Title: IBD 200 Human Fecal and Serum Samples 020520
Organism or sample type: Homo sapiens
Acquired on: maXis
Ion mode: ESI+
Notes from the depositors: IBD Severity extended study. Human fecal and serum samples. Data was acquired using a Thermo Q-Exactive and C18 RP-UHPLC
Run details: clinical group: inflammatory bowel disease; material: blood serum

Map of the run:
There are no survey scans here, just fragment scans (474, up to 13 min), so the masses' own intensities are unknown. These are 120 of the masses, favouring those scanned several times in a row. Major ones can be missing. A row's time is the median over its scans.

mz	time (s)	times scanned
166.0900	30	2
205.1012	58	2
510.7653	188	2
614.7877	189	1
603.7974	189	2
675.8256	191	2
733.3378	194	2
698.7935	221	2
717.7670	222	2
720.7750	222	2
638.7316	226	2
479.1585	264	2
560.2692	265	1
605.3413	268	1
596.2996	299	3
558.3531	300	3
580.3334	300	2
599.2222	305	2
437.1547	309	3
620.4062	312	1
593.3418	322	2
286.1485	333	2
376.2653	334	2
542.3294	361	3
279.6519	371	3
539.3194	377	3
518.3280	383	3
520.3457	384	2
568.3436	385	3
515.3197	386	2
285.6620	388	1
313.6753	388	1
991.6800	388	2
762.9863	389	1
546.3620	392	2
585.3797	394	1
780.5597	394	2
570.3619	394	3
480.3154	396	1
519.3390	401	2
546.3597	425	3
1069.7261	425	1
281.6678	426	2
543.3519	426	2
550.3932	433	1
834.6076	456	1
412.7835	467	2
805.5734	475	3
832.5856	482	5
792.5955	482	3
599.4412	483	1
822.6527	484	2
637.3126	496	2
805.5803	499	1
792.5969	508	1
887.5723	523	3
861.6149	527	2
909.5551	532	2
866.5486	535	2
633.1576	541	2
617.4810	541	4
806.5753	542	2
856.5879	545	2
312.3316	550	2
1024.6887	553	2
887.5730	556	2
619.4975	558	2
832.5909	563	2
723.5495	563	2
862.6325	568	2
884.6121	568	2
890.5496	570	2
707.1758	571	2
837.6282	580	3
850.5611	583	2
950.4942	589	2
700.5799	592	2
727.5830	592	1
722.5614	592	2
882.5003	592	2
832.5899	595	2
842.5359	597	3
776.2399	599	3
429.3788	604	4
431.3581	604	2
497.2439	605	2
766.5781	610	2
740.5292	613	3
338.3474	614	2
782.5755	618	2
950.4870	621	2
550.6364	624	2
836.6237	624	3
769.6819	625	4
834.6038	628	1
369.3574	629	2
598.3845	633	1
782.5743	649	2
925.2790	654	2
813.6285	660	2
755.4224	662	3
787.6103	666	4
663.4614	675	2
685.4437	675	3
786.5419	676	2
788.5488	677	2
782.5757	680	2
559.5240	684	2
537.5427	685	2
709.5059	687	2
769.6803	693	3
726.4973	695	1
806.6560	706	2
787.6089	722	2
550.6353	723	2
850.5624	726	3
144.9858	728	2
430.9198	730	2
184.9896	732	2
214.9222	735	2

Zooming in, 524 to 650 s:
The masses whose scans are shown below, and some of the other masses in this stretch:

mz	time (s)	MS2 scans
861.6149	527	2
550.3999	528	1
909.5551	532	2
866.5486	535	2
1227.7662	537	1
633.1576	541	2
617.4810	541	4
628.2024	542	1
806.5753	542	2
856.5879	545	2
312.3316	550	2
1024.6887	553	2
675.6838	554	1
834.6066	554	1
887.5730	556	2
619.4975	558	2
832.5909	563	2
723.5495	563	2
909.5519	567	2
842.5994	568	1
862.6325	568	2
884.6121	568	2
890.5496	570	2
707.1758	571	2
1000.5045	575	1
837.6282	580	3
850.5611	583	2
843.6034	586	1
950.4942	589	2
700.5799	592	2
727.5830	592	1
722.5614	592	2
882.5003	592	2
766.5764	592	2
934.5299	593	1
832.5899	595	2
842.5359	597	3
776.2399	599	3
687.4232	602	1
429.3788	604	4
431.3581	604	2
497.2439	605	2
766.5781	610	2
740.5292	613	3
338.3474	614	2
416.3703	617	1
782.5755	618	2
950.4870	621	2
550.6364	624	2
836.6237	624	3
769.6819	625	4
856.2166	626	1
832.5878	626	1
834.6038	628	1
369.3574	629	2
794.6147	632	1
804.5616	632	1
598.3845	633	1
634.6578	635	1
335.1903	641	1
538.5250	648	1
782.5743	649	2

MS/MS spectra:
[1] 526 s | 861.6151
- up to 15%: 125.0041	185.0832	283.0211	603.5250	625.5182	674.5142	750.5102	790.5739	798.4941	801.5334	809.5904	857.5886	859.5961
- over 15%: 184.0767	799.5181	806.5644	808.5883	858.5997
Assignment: Tentative composition C46H87NO11P+. The selected precursor is its M+1 isotope peak. Estimated probability 0.59.

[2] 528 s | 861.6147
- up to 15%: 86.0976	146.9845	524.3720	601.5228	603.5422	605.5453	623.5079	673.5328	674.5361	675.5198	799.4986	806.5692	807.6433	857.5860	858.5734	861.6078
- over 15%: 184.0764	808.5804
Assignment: Tentative composition C49H86N2O8P+.
Peak formulas, by exact mass: 86.0976 = C5H12N+ | 146.9845 = C4H4O4P+ | 806.5692 = C46H81NO8P+ loss of C3H5N | 808.5804 = C46H83NO8P+ loss of C3H3N | 861.6078 = C49H86N2O8P+ (precursor)

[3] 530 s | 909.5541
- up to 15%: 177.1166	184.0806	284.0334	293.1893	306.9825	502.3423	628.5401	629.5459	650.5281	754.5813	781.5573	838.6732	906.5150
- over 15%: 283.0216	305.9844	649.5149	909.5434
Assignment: A weak lead: PI 38:4, C47H83O13P, [M+Na]+. A better scan would help confirm this. Estimated probability 0.56.

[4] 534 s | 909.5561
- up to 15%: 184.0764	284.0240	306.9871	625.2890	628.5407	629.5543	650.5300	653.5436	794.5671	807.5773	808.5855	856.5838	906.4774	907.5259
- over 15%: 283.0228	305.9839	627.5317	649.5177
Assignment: A weak lead: PI 38:4, C47H83O13P, [M+Na]+. A better scan would help confirm this. Estimated probability 0.64.

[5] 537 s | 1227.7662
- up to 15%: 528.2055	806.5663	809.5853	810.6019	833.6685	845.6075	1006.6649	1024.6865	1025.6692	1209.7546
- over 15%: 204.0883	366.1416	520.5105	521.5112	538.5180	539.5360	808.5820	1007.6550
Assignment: Ion formula C60H111N2O23+; adduct and structure open. A better scan would help confirm this. Estimated probability 0.93.
Peak formulas, by exact mass: 204.0883 = C8H14NO5+ | 366.1416 = C14H24NO10+ | 806.5663 = C42H80NO13+ | 808.5820 = C42H82NO13+ | 1006.6649 = C52H96NO17+ | 1209.7546 = C60H109N2O22+ loss of H2O

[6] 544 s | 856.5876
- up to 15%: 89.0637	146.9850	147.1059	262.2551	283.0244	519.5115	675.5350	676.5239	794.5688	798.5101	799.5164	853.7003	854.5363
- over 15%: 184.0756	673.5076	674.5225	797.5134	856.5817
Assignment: Tentative composition C50H83NO8P+. A better scan would help confirm this. Estimated probability 0.71.
Peak formulas, by exact mass: 146.9850 = C4H4O4P+ | 262.2551 = C18H32N+ | 519.5115 = C35H67O2+ | 797.5134 = C47H74O8P+ loss of C3H9N | 798.5101 = C46H73NO8P+ loss of C4H10 | 856.5817 = C50H83NO8P+ (precursor)

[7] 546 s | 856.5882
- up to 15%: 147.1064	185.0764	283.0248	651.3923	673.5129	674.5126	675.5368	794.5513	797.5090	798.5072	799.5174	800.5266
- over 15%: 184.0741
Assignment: C50H83NO8P+; most likely C50H84NO9P as [M+H-H2O]+. No structure assigned. Estimated probability 0.73.
Peak formulas, by exact mass: 797.5090 = C47H74O8P+ loss of C3H9N | 798.5072 = C46H73NO8P+ loss of C4H10 | 800.5266 = C46H75NO8P+ loss of C4H8

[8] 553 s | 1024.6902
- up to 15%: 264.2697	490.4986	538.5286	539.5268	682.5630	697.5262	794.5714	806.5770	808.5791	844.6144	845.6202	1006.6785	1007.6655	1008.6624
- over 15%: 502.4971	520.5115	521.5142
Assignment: Ion formula C52H98NO18+; adduct and structure open. A better scan would help confirm this. Much of the strong signal is not assigned to this ion.

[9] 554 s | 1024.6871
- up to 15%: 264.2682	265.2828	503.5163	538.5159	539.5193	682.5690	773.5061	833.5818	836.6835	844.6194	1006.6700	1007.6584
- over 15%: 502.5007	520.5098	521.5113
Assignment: Ion formula C52H98NO18+; adduct and structure open. Much of the strong signal is not assigned to this ion.

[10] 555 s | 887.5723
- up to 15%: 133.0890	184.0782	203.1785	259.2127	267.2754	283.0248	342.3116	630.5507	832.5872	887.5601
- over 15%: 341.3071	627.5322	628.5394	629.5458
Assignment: Tentative composition C47H84O13P+. A better scan would help confirm this. Estimated probability 0.51.
Peak formulas, by exact mass: 203.1785 = C15H23+ | 341.3071 = C21H41O3+ | 887.5601 = C47H84O13P+ (precursor)

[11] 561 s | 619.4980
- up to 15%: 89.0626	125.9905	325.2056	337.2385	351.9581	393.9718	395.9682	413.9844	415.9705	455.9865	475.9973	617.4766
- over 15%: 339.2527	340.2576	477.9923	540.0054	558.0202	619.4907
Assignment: Tentative composition C36H68NaO6+. The call may need more than this one scan.

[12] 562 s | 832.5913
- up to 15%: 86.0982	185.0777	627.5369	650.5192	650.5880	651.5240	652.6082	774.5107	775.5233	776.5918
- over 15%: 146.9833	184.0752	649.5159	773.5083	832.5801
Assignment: Tentative composition C46H84NNaO8P+. Estimated probability 0.61.
Peak formulas, by exact mass: 86.0982 = C5H12N+ | 773.5083 = C43H75NaO8P+ loss of C3H9N | 775.5233 = C43H77NaO8P+ loss of C3H7N | 832.5801 = C46H84NNaO8P+ (precursor)

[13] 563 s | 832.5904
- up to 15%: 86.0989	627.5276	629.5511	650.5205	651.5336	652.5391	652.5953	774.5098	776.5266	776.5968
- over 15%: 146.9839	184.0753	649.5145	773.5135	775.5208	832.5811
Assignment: Tentative composition C46H84NNaO8P+. Estimated probability 0.61. Likely class: Glycerophospholipids.
Peak formulas, by exact mass: 146.9839 = C4H4O4P+ | 773.5135 = C43H75NaO8P+ loss of C3H9N | 774.5098 = C42H74NNaO8P+ loss of C4H10 | 775.5208 = C43H77NaO8P+ loss of C3H7N | 832.5811 = C46H84NNaO8P+ (precursor)

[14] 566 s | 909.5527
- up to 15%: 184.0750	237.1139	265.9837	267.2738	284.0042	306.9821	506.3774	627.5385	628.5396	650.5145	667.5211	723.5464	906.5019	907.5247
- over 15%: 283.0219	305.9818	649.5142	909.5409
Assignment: A weak lead: PI 38:4, C47H83O13P, [M+Na]+. Estimated probability 0.55.
Peak formulas, by exact mass: 237.1139 = C13H17O4+ | 909.5409 = C47H83NaO13P+ (precursor)

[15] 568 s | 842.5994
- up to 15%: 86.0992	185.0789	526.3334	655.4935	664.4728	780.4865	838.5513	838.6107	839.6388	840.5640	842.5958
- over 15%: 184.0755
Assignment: C46H85NO10P+; most likely C46H84NO10P as [M+H]+. No structure assigned. Estimated probability 0.76.
Peak formulas, by exact mass: 655.4935 = C34H72O9P+ | 842.5958 = C46H85NO10P+ (precursor)

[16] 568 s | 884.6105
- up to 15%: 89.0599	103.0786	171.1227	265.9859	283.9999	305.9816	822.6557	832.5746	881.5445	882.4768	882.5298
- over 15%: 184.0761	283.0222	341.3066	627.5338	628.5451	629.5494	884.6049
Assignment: Likely the lipid Hex2Cer 34:1;O2 (C46H87NO13, [M+Na]+). This ion alone may not settle the call. Estimated probability 0.79.
Peak formulas, by exact mass: 341.3066 = C21H41O3+ | 627.5338 = C39H72NaO4+ | 628.5451 = C37H74NO6+ | 884.6049 = C46H87NNaO13+ (precursor)

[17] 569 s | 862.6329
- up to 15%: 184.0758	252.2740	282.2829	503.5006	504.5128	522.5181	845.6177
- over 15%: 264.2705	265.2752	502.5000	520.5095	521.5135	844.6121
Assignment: Elutes with scan 16, and the two masses fit one molecule, C46H87NO13, as [M+Na]+ there and [M+H]+ here. A weak lead: Hex2Cer 34:1;O2, C46H87NO13, [M+H]+. Estimated probability 0.62.
Peak formulas, by exact mass: 264.2705 = C18H34N+ | 502.5000 = C34H64NO+ | 504.5128 = C34H66NO+ | 520.5095 = C34H66NO2+ | 844.6121 = C46H86NO12+ loss of H2O

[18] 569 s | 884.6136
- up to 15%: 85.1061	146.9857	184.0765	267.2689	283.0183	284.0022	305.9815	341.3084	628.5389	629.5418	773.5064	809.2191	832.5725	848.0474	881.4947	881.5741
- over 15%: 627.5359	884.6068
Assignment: A weak lead: Hex2Cer 34:1;O2, C46H87NO13, [M+Na]+. This ion alone may not settle the call. Estimated probability 0.68.
Peak formulas, by exact mass: 267.2689 = C18H35O+ | 627.5359 = C39H72NaO4+ | 884.6068 = C46H87NNaO13+ (precursor)

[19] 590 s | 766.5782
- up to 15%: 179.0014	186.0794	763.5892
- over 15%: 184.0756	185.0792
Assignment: Tentative composition C44H81NO7P+. A better scan would help confirm this. Estimated probability 0.55.

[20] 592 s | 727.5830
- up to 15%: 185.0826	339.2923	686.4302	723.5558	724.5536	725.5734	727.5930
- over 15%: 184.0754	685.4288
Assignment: A weak lead: SM 36:3;O2, C41H79N2O6P, [M+H]+. A better scan would help confirm this. Estimated probability 0.61.

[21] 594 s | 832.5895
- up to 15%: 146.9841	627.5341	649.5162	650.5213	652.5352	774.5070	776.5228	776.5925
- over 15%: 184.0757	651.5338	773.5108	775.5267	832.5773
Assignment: A weak lead: PC 40:7, C48H82NO8P, [M+H]+. Estimated probability 0.58.
Peak formulas, by exact mass: 146.9841 = C4H4O4P+ | 627.5341 = C41H71O4+ | 773.5108 = C45H74O8P+ loss of C3H9N | 774.5070 = C44H73NO8P+ loss of C4H10 | 775.5267 = C45H76O8P+ loss of C3H7N | 776.5228 = C44H75NO8P+ loss of C4H8 | 776.5925 = C46H83NO6P+ loss of C2O2 | 832.5773 = C48H83NO8P+ (precursor)

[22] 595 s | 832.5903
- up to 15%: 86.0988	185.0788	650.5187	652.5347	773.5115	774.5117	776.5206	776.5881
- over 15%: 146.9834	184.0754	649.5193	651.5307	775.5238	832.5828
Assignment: Tentative composition C46H84NNaO8P+. Estimated probability 0.61. Likely class: Glycerophospholipids.
Peak formulas, by exact mass: 773.5115 = C43H75NaO8P+ loss of C3H9N | 774.5117 = C42H74NNaO8P+ loss of C4H10 | 775.5238 = C43H77NaO8P+ loss of C3H7N | 776.5206 = C42H76NNaO8P+ loss of C4H8 | 832.5828 = C46H84NNaO8P+ (precursor)

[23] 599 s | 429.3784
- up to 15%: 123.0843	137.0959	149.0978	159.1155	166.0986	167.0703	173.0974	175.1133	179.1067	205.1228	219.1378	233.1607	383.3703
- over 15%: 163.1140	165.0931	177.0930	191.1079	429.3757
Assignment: Ion formula C29H49O2+; adduct and structure open. Much of the strong signal is not assigned to this ion.

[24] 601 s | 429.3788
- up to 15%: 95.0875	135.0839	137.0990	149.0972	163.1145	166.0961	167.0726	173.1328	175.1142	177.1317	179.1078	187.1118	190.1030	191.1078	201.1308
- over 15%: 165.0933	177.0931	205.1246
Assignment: Tentative composition C29H49O2+. Much of the strong signal is not assigned to this ion.

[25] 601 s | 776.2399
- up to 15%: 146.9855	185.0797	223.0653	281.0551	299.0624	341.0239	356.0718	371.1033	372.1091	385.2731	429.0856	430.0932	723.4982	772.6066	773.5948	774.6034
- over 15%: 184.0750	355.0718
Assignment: Likely siloxane background ion. A better scan would help confirm this. Estimated probability 0.93.

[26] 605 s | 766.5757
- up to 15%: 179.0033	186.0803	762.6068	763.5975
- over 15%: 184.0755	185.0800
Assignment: Tentative composition C44H81NO7P+. A better scan would help confirm this. Estimated probability 0.81.

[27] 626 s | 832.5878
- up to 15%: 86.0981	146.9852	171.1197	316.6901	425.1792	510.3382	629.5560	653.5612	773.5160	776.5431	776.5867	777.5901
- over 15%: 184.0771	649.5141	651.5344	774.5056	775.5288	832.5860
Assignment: A weak lead: PC 40:7, C48H82NO8P, [M+H]+. Estimated probability 0.56.
Peak formulas, by exact mass: 86.0981 = C5H12N+ | 146.9852 = C4H4O4P+ | 773.5160 = C45H74O8P+ loss of C3H9N | 774.5056 = C44H73NO8P+ loss of C4H10 | 775.5288 = C45H76O8P+ loss of C3H7N | 776.5867 = C46H83NO6P+ loss of C2O2 | 832.5860 = C48H83NO8P+ (precursor)

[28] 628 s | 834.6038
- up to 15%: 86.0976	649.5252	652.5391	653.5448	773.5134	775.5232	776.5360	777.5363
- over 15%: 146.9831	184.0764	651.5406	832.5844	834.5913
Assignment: Likely the lipid PC 40:6 (C48H84NO8P, [M+H]+). Estimated probability 0.89.
Peak formulas, by exact mass: 86.0976 = C5H12N+ | 146.9831 = C4H4O4P+ | 775.5232 = C45H76O8P+ loss of C3H9N | 777.5363 = C45H78O8P+ loss of C3H7N

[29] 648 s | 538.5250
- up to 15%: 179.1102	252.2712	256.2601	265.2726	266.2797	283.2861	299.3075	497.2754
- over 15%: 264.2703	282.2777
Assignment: Likely the lipid Cer 34:1;O2 (C34H67NO3, [M+H]+). Estimated probability 0.75.
Peak formulas, by exact mass: 252.2712 = C17H34N+ | 264.2703 = C18H34N+ | 282.2777 = C18H36NO+

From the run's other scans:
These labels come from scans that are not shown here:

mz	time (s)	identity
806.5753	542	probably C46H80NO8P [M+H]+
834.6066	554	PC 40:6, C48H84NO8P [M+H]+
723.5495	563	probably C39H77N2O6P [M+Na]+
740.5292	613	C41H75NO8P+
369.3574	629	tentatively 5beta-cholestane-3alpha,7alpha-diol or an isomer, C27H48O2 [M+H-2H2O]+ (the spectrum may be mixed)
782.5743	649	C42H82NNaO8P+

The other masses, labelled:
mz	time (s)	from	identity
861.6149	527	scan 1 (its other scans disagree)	perhaps an isotope peak of C46H87NO11P+
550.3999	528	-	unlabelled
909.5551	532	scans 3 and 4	tentatively PI 38:4, C47H83O13P [M+Na]+
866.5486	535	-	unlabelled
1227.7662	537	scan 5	probably C60H111N2O23+
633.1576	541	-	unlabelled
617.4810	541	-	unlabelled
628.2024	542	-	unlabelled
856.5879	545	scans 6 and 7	probably C50H84NO9P [M+H-H2O]+
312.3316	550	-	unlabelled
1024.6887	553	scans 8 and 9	probably C52H98NO18+ (the spectrum may be mixed)
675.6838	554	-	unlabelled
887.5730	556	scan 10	tentatively C47H84O13P+
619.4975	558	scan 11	tentatively C36H68NaO6+
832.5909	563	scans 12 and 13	tentatively C46H84NNaO8P+
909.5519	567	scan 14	tentatively PI 38:4, C47H83O13P [M+Na]+
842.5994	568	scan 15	probably C46H84NO10P [M+H]+
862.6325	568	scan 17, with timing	probably [M+H]+ of the molecule that gives 884.6121 (likely Hex2Cer 34:1;O2)
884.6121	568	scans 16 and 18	likely Hex2Cer 34:1;O2, C46H87NO13 [M+Na]+
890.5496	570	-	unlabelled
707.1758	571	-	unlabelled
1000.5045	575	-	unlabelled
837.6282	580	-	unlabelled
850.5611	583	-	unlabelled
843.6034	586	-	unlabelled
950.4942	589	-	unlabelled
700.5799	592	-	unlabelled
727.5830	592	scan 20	tentatively SM 36:3;O2, C41H79N2O6P [M+H]+
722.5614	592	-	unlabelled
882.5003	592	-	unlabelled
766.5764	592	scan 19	tentatively C44H81NO7P+
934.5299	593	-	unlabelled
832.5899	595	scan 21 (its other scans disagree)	tentatively PC 40:7, C48H82NO8P [M+H]+
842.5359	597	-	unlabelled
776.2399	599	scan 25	probably a siloxane background ion
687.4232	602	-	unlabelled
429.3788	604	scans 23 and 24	probably C29H49O2+ (the spectrum may be mixed)
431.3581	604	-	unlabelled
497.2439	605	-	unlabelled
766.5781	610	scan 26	tentatively C44H81NO7P+
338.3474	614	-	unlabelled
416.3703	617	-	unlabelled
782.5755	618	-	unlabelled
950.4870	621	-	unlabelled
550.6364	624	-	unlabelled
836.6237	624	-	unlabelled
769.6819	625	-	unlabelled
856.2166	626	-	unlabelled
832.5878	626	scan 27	tentatively PC 40:7, C48H82NO8P [M+H]+
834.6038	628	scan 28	likely PC 40:6, C48H84NO8P [M+H]+
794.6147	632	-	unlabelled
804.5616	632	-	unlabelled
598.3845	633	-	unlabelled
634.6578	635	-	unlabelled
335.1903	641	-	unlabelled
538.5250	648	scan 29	likely Cer 34:1;O2, C34H67NO3 [M+H]+

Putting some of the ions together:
- At 568 s, 2 masses probably come from one molecule, likely Hex2Cer 34:1;O2 (C46H87NO13): 884.6121 [M+Na]+ and 862.6325 [M+H]+.